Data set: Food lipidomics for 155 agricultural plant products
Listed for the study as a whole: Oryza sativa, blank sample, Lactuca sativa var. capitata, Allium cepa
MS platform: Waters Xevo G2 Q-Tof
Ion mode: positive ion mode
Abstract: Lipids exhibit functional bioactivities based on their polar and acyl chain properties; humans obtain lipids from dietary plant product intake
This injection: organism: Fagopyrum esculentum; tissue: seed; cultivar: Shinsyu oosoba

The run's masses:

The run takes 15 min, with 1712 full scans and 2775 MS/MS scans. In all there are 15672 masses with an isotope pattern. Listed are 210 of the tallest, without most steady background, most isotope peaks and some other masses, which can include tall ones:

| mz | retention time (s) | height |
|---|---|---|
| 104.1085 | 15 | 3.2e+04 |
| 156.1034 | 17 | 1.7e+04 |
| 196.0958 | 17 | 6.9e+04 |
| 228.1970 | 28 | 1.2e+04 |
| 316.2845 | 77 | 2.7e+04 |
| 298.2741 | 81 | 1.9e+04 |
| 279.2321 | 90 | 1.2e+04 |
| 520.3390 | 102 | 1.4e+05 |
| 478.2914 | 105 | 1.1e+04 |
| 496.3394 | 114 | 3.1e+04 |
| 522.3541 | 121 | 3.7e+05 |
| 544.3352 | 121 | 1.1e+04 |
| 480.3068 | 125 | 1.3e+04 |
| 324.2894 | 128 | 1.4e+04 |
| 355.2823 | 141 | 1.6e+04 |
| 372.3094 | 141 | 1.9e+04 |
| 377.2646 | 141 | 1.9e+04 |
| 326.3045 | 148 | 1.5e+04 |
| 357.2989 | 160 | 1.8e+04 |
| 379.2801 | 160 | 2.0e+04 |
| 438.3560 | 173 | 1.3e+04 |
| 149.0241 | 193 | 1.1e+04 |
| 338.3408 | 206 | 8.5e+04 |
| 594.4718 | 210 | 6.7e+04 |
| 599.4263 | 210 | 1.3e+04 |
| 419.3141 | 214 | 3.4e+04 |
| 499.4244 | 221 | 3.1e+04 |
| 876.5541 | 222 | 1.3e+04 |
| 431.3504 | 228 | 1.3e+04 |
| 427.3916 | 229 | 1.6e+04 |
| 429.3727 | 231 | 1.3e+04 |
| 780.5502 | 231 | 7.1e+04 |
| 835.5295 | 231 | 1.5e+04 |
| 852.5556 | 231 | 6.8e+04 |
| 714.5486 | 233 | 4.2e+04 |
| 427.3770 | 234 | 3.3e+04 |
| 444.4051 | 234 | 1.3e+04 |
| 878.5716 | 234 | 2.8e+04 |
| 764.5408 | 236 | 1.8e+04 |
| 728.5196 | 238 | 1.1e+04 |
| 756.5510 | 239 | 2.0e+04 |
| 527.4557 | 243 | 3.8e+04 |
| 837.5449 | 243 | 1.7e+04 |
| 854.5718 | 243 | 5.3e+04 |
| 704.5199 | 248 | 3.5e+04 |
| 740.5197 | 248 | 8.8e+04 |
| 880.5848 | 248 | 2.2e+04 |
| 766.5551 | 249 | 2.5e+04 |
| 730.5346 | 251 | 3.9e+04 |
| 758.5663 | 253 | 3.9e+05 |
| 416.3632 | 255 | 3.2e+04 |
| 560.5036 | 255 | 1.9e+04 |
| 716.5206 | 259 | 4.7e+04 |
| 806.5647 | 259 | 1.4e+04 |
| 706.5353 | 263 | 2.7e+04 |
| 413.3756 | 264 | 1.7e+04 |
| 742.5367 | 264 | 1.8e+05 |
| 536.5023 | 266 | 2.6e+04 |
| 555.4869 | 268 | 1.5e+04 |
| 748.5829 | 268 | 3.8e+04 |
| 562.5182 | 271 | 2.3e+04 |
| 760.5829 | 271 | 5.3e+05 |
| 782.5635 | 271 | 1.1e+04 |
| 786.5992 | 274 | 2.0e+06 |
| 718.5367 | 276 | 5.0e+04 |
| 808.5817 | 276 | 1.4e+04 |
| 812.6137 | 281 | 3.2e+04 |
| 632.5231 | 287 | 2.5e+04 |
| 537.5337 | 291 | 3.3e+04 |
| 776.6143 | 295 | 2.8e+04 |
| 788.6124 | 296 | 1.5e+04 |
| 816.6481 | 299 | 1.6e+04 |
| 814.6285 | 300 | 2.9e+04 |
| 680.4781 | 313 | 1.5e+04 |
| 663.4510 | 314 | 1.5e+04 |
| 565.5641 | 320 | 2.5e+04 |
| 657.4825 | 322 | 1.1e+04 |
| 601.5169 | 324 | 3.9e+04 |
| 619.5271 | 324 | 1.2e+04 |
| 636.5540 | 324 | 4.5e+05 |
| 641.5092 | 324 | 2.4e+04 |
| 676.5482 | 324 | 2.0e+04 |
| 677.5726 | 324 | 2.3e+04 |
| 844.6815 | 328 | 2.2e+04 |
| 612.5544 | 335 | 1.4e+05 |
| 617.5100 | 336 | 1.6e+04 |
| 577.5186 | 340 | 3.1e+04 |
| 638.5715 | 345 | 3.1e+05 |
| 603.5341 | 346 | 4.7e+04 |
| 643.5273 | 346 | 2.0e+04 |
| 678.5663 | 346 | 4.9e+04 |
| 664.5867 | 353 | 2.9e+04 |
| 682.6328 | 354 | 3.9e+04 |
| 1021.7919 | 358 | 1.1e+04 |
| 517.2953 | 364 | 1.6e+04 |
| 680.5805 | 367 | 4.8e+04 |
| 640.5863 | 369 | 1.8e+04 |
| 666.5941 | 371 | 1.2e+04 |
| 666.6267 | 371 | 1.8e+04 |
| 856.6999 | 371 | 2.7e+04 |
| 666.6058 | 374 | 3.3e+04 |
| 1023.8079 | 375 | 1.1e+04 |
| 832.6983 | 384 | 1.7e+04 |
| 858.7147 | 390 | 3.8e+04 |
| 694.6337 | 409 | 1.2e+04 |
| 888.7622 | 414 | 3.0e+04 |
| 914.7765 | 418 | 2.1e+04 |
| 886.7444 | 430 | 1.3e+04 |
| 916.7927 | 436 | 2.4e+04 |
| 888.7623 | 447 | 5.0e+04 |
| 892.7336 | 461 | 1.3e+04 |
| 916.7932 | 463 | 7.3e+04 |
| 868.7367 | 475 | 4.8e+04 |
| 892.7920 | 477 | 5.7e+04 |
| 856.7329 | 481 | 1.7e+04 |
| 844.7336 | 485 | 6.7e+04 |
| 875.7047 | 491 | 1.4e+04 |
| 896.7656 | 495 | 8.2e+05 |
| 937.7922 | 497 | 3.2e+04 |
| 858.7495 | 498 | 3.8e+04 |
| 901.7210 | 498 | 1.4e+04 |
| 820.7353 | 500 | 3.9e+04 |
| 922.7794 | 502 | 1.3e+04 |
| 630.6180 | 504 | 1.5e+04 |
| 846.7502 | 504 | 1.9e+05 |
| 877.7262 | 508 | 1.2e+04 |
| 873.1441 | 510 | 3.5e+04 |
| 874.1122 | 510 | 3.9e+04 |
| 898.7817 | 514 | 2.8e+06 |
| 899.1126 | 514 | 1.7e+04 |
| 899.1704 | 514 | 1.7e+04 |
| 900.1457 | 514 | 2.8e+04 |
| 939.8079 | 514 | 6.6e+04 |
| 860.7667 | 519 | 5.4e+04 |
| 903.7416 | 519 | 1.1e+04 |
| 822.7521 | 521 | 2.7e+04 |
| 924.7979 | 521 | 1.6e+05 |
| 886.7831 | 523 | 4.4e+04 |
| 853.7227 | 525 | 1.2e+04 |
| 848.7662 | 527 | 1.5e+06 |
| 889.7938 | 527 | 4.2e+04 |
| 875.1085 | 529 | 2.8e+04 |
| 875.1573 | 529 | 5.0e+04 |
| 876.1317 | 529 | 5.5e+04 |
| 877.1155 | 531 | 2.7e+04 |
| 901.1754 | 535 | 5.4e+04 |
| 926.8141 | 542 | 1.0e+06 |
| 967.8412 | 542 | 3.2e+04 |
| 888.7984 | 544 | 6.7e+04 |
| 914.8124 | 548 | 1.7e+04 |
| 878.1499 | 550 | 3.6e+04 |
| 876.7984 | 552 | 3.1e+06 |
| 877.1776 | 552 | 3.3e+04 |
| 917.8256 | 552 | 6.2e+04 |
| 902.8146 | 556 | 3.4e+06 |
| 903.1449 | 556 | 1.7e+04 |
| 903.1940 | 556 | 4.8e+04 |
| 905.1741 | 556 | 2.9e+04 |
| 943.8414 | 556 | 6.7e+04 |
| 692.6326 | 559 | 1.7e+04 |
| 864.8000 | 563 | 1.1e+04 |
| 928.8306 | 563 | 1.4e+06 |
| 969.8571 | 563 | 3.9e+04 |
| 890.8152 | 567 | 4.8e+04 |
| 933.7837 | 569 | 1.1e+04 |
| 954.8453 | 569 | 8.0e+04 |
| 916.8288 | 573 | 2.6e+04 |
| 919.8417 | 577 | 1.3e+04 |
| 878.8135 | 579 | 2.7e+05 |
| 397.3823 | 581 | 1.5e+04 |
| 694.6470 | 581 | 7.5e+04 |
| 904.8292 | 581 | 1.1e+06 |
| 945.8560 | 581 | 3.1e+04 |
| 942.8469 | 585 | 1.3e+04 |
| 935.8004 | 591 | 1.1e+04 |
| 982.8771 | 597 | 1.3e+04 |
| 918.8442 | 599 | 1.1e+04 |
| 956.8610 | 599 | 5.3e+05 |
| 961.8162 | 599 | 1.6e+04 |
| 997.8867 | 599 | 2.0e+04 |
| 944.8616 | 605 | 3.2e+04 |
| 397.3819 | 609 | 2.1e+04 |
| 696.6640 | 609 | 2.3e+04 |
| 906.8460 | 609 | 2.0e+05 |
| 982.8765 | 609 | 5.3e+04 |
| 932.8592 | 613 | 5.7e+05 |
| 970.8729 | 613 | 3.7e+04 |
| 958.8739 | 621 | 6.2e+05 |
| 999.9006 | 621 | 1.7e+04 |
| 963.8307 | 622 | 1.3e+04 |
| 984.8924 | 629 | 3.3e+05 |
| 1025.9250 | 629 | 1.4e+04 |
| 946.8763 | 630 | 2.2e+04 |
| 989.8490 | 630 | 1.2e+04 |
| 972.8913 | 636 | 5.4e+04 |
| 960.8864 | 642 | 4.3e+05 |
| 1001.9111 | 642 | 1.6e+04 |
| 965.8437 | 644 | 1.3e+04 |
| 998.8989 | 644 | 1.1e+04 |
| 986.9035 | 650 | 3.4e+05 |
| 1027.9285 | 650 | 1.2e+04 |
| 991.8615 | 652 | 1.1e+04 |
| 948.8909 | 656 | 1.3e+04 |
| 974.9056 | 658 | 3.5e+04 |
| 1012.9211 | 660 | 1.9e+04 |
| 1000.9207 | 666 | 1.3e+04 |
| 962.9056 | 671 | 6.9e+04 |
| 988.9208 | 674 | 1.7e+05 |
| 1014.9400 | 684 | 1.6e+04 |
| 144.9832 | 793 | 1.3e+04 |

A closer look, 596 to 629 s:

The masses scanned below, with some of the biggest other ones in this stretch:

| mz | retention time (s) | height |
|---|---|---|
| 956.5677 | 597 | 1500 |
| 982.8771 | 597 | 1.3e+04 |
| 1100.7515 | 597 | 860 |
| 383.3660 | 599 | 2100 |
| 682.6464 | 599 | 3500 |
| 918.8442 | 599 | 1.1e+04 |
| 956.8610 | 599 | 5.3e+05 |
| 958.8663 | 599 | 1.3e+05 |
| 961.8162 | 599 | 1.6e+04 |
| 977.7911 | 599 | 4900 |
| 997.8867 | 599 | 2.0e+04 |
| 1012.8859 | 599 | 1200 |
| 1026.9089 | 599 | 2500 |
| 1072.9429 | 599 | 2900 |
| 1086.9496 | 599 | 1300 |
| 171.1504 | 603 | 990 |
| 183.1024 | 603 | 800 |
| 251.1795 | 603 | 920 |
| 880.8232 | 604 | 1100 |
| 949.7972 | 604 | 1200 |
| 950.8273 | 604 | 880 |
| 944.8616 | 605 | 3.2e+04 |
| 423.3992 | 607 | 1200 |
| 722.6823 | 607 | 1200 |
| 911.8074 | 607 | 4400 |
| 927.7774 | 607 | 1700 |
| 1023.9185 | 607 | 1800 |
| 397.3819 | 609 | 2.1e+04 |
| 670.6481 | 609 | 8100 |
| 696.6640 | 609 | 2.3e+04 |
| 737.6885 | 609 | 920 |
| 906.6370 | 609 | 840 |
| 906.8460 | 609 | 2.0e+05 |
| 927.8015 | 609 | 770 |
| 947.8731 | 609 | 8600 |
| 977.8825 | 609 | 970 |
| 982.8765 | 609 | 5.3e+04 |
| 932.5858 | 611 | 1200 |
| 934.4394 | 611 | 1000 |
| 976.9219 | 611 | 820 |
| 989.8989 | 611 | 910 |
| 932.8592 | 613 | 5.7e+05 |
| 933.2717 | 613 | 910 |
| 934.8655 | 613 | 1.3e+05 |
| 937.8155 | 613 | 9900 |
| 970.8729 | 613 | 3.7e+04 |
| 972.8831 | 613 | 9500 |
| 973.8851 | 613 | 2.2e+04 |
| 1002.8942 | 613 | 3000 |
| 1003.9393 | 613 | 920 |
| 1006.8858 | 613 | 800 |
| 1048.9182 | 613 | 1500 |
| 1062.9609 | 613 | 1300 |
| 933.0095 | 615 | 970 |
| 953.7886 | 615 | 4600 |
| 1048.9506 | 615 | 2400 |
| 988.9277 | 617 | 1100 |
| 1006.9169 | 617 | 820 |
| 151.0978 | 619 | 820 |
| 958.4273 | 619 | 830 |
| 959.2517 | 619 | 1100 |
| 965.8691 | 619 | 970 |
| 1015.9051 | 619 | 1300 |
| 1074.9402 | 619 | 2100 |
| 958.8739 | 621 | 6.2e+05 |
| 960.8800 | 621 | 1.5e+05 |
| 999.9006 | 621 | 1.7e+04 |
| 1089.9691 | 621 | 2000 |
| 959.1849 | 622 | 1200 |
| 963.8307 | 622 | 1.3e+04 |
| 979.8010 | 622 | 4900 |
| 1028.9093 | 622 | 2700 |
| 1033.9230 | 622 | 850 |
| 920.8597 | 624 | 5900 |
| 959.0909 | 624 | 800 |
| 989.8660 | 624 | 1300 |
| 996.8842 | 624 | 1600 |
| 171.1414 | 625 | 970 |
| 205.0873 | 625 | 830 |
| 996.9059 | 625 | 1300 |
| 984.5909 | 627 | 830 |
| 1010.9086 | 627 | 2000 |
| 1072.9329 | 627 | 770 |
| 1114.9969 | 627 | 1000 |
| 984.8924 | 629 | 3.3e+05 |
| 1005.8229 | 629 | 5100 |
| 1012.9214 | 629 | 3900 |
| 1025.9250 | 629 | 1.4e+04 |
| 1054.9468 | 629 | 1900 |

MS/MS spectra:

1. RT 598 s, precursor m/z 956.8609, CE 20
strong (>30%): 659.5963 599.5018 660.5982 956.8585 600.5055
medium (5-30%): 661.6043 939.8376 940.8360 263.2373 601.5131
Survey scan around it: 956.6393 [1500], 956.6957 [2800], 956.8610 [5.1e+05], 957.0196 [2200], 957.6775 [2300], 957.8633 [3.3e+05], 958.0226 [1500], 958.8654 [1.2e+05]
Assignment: Level 3: TG 58:4 | C61H110O6 | [M+NH4]+. Only the total of carbons and double bonds is known.
Peaks:
263.2373: C18H31O+
599.5018: C39H67O4+
659.5963: C43H79O4+
939.8376: C61H111O6+ (NH3 lost)
940.8360: C60H110NO6+ (CH4 lost)
956.8585: C61H114NO6+ (precursor)

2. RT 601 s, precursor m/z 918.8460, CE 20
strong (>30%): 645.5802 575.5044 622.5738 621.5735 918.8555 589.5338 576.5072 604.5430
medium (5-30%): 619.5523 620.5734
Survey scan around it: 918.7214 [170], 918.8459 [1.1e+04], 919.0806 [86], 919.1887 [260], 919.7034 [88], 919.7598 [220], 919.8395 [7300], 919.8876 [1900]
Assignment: Ion formula C58H112NO6+; adduct and structure open.
Peaks:
575.5044: C37H67O4+
604.5430: C39H72O4+•
619.5523: C39H73NO4+•
622.5738: C39H76NO4+
645.5802: C42H77O4+
918.8555: C58H112NO6+ (precursor)

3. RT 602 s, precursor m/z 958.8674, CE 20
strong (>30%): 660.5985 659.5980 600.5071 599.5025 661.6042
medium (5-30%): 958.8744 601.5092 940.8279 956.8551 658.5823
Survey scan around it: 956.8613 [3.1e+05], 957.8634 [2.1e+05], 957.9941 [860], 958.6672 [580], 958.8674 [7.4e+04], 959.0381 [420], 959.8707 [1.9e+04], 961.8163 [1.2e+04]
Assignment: Ion formula C61H114NO6+; adduct and structure open. The selected precursor is its M+2 isotope peak.

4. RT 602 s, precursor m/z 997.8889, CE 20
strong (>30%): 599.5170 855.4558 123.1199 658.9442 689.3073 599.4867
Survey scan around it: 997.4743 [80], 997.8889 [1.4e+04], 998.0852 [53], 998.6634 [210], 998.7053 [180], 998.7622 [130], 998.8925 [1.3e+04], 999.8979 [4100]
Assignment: Ion formula C63H117N2O6+; adduct and structure open. Another ion of the same compound would help confirm this. Some main peaks are unassigned, so the spectrum may be mixed.

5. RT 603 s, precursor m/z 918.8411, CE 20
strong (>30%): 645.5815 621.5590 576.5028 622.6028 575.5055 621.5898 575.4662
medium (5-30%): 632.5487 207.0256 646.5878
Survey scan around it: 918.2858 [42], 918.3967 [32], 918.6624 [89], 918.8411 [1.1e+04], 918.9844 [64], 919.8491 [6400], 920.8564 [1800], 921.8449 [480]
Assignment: Best ion formula, uncertain: C58H112NO6+.

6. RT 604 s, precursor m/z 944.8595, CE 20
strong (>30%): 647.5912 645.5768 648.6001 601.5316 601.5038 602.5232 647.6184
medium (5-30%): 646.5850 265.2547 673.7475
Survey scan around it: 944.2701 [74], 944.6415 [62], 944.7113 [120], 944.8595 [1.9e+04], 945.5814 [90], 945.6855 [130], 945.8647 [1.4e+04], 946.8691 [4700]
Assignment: Ion formula C60H114NO6+; adduct and structure open. A better scan would help confirm this.

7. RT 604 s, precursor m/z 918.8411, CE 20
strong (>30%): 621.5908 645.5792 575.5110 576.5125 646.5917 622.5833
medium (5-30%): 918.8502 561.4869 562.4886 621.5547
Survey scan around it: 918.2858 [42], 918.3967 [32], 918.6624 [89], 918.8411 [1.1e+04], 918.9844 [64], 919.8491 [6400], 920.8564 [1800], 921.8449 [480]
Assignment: Best ion formula, uncertain: C58H112NO6+.

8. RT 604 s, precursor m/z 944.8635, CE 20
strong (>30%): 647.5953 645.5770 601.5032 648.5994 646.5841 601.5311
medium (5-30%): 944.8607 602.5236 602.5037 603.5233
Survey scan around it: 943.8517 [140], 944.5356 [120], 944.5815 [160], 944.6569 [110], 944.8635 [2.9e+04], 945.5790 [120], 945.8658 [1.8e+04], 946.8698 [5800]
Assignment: Ion formula C60H114NO6+; adduct and structure open. A better scan would help confirm this.
Peaks:
601.5032: C38H67NO4+•
602.5236: C39H70O4+•
603.5233: C38H69NO4+•
647.5953: C42H79O4+
944.8607: C60H114NO6+ (precursor)

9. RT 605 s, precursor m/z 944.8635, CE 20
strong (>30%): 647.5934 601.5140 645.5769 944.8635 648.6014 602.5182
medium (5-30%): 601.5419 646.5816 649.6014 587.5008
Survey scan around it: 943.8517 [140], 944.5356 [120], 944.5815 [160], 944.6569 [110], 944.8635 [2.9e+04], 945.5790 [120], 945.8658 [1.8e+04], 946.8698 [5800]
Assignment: Ion formula C60H114NO6+; adduct and structure open. Likely class: Glycerolipids. A better scan would help confirm this.
Peaks:
587.5008: C38H67O4+
601.5419: C36H73O6+
647.5934: C42H79O4+
944.8635: C60H114NO6+ (precursor)

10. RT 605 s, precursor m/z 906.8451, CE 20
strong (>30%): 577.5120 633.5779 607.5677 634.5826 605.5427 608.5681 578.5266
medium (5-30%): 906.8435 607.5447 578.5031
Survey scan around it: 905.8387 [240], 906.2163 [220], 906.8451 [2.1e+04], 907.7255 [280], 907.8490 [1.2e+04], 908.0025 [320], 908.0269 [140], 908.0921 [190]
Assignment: Ion formula C57H112NO6+; adduct and structure open. A better scan would help confirm this.

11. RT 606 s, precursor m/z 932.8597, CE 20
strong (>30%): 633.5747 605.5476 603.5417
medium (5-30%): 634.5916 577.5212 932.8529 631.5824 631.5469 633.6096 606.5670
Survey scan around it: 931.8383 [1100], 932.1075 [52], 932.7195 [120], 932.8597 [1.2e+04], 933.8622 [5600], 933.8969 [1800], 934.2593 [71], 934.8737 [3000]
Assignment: Ion formula C59H114NO6+; adduct and structure open. Likely class: Glycerolipids. A better scan would help confirm this.
Peaks:
577.5212: C37H69O4+
605.5476: C39H73O4+

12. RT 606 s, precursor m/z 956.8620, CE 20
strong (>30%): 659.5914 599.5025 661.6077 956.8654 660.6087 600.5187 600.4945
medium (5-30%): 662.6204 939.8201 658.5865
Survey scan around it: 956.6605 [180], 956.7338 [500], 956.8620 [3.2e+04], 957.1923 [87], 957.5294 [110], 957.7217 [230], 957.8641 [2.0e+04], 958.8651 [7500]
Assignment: Ion formula C61H114NO6+; adduct and structure open. Likely class: Glycerolipids.
Peaks:
599.5025: C39H67O4+
600.5187: C35H70NO6+
658.5865: C43H78O4+•
660.6087: C43H80O4+•
956.8654: C61H114NO6+ (precursor)

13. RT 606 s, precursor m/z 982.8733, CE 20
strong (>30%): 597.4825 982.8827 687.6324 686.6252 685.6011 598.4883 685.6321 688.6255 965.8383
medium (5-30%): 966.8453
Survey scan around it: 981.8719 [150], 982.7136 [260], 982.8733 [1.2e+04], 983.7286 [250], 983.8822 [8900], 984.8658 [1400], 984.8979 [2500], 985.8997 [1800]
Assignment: Ion formula C63H116NO6+; adduct and structure open.
Peaks:
685.6011: C44H79NO4+•
685.6321: C42H85O6+
686.6252: C41H84NO6+
687.6324: C45H83O4+
688.6255: C44H82NO4+
966.8453: C62H112NO6+ (CH4 lost)
982.8827: C63H116NO6+ (precursor)

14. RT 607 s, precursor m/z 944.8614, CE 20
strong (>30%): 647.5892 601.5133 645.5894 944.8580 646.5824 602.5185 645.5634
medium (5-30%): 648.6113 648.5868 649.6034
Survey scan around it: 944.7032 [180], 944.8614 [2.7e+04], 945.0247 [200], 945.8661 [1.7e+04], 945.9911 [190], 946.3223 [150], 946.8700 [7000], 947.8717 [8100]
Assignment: Ion formula C60H114NO6+; adduct and structure open. A better scan would help confirm this.

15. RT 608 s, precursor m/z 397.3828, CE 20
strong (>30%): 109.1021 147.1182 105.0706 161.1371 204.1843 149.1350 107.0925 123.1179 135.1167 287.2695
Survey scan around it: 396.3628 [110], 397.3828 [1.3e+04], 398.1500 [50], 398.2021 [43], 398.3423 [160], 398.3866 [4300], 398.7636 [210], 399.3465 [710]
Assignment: Best ion formula, uncertain: C29H49+. Possibly formed in the source. Some main peaks are unassigned, so the spectrum may be mixed.

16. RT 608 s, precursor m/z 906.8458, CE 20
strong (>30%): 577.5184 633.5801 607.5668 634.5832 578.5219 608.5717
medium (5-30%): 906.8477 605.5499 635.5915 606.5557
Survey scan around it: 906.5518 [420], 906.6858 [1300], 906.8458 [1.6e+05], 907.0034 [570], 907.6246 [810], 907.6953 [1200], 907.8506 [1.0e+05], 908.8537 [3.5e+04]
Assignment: Level 3: TG 54:1 | C57H108O6 | [M+NH4]+. Only the total of carbons and double bonds is known.
Peaks:
577.5184: C37H69O4+
605.5499: C39H73O4+
607.5668: C39H75O4+
633.5801: C41H77O4+
906.8477: C57H112NO6+ (precursor)

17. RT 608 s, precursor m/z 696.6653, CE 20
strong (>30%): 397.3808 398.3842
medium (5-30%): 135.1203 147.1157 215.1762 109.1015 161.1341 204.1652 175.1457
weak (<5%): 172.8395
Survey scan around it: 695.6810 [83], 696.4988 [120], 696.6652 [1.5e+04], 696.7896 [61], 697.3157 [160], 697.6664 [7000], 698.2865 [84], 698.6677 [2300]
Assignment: Likely SE 29:1/18:1, CCCCCCCCC=CCCCCCCCC(=O)OC1CCC2(C)C(=CCC3C2CCC2(C)C(C(C)CCC(CC)C(C)C)CCC32)C1 or a close isomer (C47H82O2, [M+NH4]+). A better scan would help confirm this.
Ranked candidates for C47H82O2 [M+NH4]+:
SE 29:1/18:1, CCCCCCCCC=CCCCCCCCC(=O)OC1CCC2(C)C(=CCC3C2CCC2(C)C(C(C)CCC(CC)C(C)C)CCC32)C1 0.14
CCCCCCCCCCCCCCCCCCC(=O)OC1CCC2(C)C(=CCC3C2CCC2(C)C(C(C)C=CC(C)C(C)C)CCC32)C1 0.08
CCCCCCCCCC=CCCCCCCCC(=O)OC1CCC2(C)C(=CCC3C2CCC2(C)C(C(C)CCC(C)C(C)C)CCC32)C1 0.05
other 0.73
Peaks:
109.1015: C8H13+
397.3808: C29H49+

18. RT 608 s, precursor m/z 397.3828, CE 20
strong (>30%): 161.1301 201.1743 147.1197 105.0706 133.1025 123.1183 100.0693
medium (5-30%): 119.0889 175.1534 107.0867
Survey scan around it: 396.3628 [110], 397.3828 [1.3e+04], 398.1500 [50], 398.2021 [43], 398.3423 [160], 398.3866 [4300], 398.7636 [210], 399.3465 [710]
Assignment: Elutes with scan 17, whose fragments include this mass, so it may be a piece broken off in the ion source. From this scan alone: Best ion formula, uncertain: C29H49+. Possibly formed in the source. Some main peaks are unassigned, so the spectrum may be mixed.

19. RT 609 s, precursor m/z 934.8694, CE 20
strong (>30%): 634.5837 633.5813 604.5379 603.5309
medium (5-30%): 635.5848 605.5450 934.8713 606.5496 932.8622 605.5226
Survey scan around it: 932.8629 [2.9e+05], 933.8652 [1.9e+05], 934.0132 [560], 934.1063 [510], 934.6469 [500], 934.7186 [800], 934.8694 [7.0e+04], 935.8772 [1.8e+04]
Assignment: Ion formula C59H114NO6+; adduct and structure open. The selected precursor is its M+2 isotope peak.

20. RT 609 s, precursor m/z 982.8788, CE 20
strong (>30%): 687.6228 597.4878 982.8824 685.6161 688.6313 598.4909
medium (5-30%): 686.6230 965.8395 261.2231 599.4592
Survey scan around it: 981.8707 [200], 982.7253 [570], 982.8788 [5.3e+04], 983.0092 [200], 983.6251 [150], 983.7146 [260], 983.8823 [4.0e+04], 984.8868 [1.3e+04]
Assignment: Level 3: TG 60:5 | C63H112O6 | [M+NH4]+.
Peaks:
597.4878: C39H65O4+
685.6161: C45H81O4+
686.6230: C45H82O4+•
982.8824: C63H116NO6+ (precursor)

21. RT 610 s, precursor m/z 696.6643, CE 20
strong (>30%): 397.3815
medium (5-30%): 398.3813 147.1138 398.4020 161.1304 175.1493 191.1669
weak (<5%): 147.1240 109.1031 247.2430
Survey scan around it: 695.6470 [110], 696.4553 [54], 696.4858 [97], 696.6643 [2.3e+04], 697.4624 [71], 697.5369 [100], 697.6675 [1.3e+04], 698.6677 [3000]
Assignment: Likely SE 29:1/18:1, CCCCCCCCC=CCCCCCCCC(=O)OC1CCC2(C)C(=CCC3C2CCC2(C)C(C(C)CCC(CC)C(C)C)CCC32)C1 or a close isomer (C47H82O2, [M+NH4]+). Likely class: Steroids and steroid derivatives.
Ranked candidates for C47H82O2 [M+NH4]+:
SE 29:1/18:1, CCCCCCCCC=CCCCCCCCC(=O)OC1CCC2(C)C(=CCC3C2CCC2(C)C(C(C)CCC(CC)C(C)C)CCC32)C1 0.15
CCCCCCCCCCCCCCCCCCC(=O)OC1CCC2(C)C(=CCC3C2CCC2(C)C(C(C)C=CC(C)C(C)C)CCC32)C1 0.09
CCCCCCCCCC=CCCCCCCCC(=O)OC1CCC2(C)C(=CCC3C2CCC2(C)C(C(C)CCC(C)C(C)C)CCC32)C1 0.06
other 0.70
Peaks:
175.1493: C13H19+
247.2430: C18H31+
397.3815: C29H49+

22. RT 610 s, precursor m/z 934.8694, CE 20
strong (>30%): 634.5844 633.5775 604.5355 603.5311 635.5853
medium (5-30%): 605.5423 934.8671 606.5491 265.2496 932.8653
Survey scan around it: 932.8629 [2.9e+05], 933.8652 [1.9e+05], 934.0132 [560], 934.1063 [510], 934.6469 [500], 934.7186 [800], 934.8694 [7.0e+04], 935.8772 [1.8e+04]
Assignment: Ion formula C59H114NO6+; adduct and structure open. The selected precursor is its M+2 isotope peak.

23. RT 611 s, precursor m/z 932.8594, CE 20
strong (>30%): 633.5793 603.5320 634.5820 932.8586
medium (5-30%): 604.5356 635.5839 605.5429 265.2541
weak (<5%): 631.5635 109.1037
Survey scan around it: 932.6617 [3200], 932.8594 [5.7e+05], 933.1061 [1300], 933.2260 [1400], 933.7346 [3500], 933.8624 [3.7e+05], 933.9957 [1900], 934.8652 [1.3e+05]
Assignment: Lipid: TG 56:2 (C59H110O6, [M+NH4]+). Sum composition; the individual chains are not resolved.
Peaks:
265.2541: C18H33O+
603.5320: C39H71O4+
633.5793: C41H77O4+
932.8586: C59H114NO6+ (precursor)

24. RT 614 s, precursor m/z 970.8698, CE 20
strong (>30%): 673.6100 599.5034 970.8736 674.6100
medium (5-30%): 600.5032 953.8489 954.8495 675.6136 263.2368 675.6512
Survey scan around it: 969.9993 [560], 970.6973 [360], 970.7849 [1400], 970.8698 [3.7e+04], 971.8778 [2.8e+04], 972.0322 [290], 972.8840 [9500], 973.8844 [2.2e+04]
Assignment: Ion formula C62H116NO6+; adduct and structure open.
Peaks:
263.2368: C18H31O+
599.5034: C39H67O4+
673.6100: C44H81O4+
674.6100: C43H80NO4+
953.8489: C62H113O6+ (NH3 lost)
954.8495: C61H112NO6+ (CH4 lost)
970.8736: C62H116NO6+ (precursor)

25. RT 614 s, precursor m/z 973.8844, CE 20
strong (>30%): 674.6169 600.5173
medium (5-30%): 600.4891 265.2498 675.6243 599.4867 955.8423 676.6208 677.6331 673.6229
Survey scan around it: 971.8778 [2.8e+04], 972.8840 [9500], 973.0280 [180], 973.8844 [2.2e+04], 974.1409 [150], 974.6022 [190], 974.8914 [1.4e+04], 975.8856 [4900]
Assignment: Ion formula C61H117N2O6+; adduct and structure open. Another ion of the same compound would help confirm this.
Peaks:
600.5173: C35H70NO6+
673.6229: C43H81N2O3+
676.6208: C43H82NO4+

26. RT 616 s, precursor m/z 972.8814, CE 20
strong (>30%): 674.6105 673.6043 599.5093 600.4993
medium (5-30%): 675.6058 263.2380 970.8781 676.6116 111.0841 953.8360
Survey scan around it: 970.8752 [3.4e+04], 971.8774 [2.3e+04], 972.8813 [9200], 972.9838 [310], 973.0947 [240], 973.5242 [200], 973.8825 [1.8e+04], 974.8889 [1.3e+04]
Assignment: Ion formula C62H116NO6+; adduct and structure open. The selected precursor is its M+2 isotope peak.

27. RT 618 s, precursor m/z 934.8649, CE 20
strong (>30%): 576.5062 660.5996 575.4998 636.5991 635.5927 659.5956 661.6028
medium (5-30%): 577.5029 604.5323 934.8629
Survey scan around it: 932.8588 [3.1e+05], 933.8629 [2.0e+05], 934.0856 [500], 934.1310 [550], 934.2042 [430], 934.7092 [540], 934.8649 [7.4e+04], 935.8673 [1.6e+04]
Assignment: Ion formula C59H114NO6+; adduct and structure open. The selected precursor is its M+2 isotope peak.

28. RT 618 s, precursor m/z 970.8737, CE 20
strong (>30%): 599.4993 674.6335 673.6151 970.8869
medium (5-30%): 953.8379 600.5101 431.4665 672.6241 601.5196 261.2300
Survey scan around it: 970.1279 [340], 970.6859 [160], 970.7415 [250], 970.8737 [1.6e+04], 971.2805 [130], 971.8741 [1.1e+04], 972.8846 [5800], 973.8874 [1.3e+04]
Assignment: Ion formula C62H116NO6+; adduct and structure open.

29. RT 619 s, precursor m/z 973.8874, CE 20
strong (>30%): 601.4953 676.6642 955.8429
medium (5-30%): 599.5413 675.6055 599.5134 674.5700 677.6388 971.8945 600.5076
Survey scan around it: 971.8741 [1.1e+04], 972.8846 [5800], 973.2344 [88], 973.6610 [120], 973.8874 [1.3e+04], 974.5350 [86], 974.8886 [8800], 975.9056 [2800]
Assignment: Ion formula C61H117N2O6+; adduct and structure open. Another ion of the same compound would help confirm this.

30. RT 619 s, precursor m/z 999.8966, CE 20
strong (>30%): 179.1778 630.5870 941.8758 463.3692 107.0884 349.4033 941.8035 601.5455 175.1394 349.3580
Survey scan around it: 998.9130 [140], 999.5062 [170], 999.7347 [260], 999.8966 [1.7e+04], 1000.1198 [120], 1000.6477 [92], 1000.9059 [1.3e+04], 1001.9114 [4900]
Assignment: Ion formula C63H119N2O6+; adduct and structure open. Another ion of the same compound would help confirm this.
Peaks:
349.3580: C23H45N2+
463.3692: C31H47N2O+
601.5455: C39H71NO3+•
941.8758: C61H115NO5+•

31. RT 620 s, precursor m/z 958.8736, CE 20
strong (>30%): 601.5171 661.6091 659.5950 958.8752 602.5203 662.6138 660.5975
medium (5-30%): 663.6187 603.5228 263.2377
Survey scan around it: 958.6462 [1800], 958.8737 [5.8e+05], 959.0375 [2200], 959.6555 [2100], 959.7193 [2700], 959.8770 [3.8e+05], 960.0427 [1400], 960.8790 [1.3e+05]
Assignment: triacylglycerol; TG 58:3; C61H112O6; [M+NH4]+. Only the total of carbons and double bonds is known.
Peaks:
263.2377: C18H31O+
601.5171: C39H69O4+
659.5950: C43H79O4+
661.6091: C43H81O4+
958.8752: C61H116NO6+ (precursor)

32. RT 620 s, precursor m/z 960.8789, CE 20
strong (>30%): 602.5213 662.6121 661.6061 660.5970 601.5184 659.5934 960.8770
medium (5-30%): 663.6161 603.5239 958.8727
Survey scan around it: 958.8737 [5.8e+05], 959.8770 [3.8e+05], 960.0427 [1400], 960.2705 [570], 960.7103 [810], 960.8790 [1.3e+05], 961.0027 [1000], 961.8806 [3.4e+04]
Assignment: Ion formula C61H116NO6+; adduct and structure open. The selected precursor is its M+2 isotope peak.

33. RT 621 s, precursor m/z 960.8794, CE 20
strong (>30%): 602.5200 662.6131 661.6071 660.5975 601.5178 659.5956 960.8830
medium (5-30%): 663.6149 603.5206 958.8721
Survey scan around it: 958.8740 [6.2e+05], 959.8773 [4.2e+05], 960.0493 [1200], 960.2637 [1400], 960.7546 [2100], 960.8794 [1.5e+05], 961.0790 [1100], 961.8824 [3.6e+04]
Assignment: Ion formula C61H116NO6+; adduct and structure open. The selected precursor is its M+2 isotope peak.

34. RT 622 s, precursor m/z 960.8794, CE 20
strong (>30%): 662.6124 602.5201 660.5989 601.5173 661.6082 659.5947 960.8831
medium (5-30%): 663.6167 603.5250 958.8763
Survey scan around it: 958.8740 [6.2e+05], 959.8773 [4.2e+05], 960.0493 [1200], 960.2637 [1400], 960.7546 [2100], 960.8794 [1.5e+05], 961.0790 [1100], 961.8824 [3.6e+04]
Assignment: Ion formula C61H116NO6+; adduct and structure open. The selected precursor is its M+2 isotope peak.

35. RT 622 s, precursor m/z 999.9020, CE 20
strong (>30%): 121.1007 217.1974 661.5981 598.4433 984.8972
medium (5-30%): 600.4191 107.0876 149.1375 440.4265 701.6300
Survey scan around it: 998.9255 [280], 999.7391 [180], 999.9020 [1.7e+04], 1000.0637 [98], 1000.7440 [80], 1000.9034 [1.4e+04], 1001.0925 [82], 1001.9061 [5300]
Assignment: Ion formula C63H119N2O6+; adduct and structure open. Another ion of the same compound would help confirm this.

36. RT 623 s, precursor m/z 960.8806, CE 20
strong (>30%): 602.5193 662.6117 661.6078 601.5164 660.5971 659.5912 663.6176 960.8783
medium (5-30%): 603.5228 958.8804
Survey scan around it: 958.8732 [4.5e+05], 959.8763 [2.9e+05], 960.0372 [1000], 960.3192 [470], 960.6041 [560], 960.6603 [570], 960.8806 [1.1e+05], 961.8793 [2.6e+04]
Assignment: Ion formula C61H116NO6+; adduct and structure open. The selected precursor is its M+2 isotope peak.

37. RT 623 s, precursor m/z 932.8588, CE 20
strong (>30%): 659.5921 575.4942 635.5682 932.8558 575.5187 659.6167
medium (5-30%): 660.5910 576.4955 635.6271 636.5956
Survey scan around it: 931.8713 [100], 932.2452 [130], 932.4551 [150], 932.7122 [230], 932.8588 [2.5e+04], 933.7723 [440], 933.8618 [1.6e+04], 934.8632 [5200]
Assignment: Not annotated.

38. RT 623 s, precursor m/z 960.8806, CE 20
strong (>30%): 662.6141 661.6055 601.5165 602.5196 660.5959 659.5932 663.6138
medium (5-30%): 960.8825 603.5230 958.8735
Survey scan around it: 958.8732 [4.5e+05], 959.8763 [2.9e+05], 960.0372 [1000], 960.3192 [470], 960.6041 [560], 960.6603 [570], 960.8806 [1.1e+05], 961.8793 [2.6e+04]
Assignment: Ion formula C61H116NO6+; adduct and structure open. The selected precursor is its M+2 isotope peak.

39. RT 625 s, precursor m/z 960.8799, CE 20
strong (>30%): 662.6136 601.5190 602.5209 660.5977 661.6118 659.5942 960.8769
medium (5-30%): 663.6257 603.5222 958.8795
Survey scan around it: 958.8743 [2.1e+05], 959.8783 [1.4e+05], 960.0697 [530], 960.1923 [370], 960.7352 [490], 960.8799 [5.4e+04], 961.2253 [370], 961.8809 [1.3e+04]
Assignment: Ion formula C61H116NO6+; adduct and structure open. The selected precursor is its M+2 isotope peak.

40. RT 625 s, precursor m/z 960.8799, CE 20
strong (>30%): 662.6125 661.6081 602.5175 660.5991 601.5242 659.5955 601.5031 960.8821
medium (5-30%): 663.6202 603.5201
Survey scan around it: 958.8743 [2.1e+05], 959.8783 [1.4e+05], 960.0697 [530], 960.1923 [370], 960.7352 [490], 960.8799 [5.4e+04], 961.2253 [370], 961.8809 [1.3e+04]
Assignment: Ion formula C61H116NO6+; adduct and structure open. The selected precursor is its M+2 isotope peak.

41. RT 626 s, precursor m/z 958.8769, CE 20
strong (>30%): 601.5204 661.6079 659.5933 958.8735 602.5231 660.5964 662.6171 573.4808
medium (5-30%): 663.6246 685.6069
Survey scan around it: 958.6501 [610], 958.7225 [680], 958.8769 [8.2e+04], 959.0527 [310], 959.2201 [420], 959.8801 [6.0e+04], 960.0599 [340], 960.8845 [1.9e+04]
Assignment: Ion formula C61H116NO6+; adduct and structure open.
Peaks:
601.5204: C39H69O4+
602.5231: C39H70O4+•
659.5933: C43H79O4+
663.6246: C43H83O4+
958.8735: C61H116NO6+ (precursor)

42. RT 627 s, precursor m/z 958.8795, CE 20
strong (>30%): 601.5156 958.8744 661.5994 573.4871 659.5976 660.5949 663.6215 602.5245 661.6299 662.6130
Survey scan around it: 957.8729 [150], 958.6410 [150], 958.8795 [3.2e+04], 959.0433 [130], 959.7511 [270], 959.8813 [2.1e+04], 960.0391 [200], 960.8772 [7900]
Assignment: Ion formula C61H116NO6+; adduct and structure open.
Peaks:
573.4871: C37H65O4+
601.5156: C39H69O4+
602.5245: C39H70O4+•
659.5976: C43H79O4+
660.5949: C42H78NO4+
661.5994: C42H79NO4+•
958.8744: C61H116NO6+ (precursor)

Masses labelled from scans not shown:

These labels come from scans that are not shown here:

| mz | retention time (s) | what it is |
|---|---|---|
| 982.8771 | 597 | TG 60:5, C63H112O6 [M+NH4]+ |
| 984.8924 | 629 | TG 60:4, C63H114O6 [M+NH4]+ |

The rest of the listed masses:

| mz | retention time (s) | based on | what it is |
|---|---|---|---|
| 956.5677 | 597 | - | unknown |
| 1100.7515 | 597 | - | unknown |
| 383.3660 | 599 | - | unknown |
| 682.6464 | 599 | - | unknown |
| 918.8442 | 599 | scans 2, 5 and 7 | C58H112NO6+ |
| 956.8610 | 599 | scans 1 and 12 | TG 58:4, C61H110O6 [M+NH4]+ |
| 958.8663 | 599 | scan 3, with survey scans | probably an isotope peak of 956.8610 |
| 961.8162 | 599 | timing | probably [M+Na]+ of the molecule that gives 956.8610 (TG 58:4) |
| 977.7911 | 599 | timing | probably [M+K]+ of the molecule that gives 956.8610 (TG 58:4) |
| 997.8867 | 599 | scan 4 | probably C63H117N2O6+ (the spectrum may be mixed) |
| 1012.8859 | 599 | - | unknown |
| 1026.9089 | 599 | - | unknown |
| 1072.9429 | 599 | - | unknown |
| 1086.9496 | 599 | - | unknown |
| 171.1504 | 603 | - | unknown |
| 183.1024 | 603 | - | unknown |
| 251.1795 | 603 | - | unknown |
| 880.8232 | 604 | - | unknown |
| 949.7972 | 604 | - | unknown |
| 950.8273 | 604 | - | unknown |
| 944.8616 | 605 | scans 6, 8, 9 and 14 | probably C60H114NO6+ |
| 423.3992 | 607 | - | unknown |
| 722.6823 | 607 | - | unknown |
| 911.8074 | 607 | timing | probably [M+Na]+ of the molecule that gives 906.8460 (TG 54:1) |
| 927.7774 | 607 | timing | probably [M+K]+ of the molecule that gives 906.8460 (TG 54:1) |
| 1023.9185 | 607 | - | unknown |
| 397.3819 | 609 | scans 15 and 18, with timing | C29H49+, probably an in-source fragment of the molecule that gives 696.6640 (likely SE 29:1/18:1 or an isomer) |
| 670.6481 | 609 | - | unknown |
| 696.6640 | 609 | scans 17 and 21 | likely SE 29:1/18:1 or an isomer, C47H82O2 [M+NH4]+ |
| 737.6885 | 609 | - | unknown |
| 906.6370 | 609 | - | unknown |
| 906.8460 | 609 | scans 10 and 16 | TG 54:1, C57H108O6 [M+NH4]+ |
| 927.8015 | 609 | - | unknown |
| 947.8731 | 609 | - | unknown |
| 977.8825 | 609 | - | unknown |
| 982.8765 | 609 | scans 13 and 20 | TG 60:5, C63H112O6 [M+NH4]+ |
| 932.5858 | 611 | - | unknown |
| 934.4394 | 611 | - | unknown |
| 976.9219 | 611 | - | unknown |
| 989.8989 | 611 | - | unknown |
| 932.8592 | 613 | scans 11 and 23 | TG 56:2, C59H110O6 [M+NH4]+ |
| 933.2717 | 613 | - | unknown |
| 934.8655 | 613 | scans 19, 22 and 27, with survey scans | probably an isotope peak of 932.8592 |
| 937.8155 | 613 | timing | probably [M+Na]+ of the molecule that gives 932.8592 (TG 56:2) |
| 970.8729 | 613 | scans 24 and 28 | C62H116NO6+ |
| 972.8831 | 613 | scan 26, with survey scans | probably an isotope peak of 970.8729 |
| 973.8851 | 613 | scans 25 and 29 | probably C61H117N2O6+ |
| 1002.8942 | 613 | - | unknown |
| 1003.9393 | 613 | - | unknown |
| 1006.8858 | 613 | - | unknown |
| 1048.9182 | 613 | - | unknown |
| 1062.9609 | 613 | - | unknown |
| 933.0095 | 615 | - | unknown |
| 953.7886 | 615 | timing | probably [M+K]+ of the molecule that gives 932.8592 (TG 56:2) |
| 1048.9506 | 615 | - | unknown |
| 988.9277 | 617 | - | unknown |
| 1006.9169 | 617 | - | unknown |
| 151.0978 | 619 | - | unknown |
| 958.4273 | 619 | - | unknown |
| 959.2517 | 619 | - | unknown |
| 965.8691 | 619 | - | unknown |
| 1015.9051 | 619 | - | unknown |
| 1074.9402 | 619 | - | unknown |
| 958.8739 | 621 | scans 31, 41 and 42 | TG 58:3, C61H112O6 [M+NH4]+ |
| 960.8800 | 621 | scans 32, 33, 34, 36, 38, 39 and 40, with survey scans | probably an isotope peak of 958.8739 |
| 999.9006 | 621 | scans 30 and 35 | probably C63H119N2O6+ |
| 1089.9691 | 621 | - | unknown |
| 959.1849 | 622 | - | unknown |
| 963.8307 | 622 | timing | probably [M+Na]+ of the molecule that gives 958.8739 (TG 58:3) |
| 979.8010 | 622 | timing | probably [M+K]+ of the molecule that gives 958.8739 (TG 58:3) |
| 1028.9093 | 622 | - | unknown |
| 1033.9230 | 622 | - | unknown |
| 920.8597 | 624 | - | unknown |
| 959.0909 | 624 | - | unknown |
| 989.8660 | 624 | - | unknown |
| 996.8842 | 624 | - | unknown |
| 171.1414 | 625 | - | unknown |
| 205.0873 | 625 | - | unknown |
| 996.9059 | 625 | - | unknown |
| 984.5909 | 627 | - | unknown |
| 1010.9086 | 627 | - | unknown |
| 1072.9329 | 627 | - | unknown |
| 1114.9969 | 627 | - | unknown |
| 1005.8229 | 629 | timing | probably [M+K]+ of the molecule that gives 984.8924 (TG 60:4) |
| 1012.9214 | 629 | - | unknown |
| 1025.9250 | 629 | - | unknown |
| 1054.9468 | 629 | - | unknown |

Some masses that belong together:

- At 599 s, 3 masses probably come from one molecule, TG 58:4 (C61H110O6): 956.8610 [M+NH4]+, 961.8162 [M+Na]+ and 977.7911 [M+K]+.
- At 609 s, 3 masses probably come from one molecule, TG 54:1 (C57H108O6): 906.8460 [M+NH4]+, 911.8074 [M+Na]+ and 927.7774 [M+K]+.
- At 609 s, 2 masses probably come from one molecule, likely SE 29:1/18:1 or an isomer (C47H82O2): 696.6640 [M+NH4]+ and 397.3819 fragment.
- At 613 s, 3 masses probably come from one molecule, TG 56:2 (C59H110O6): 932.8592 [M+NH4]+, 937.8155 [M+Na]+ and 953.7886 [M+K]+.
- At 621 s, 3 masses probably come from one molecule, TG 58:3 (C61H112O6): 958.8739 [M+NH4]+, 963.8307 [M+Na]+ and 979.8010 [M+K]+.
- At 629 s, 2 masses probably come from one molecule, TG 60:4 (C63H114O6): 984.8924 [M+NH4]+ and 1005.8229 [M+K]+.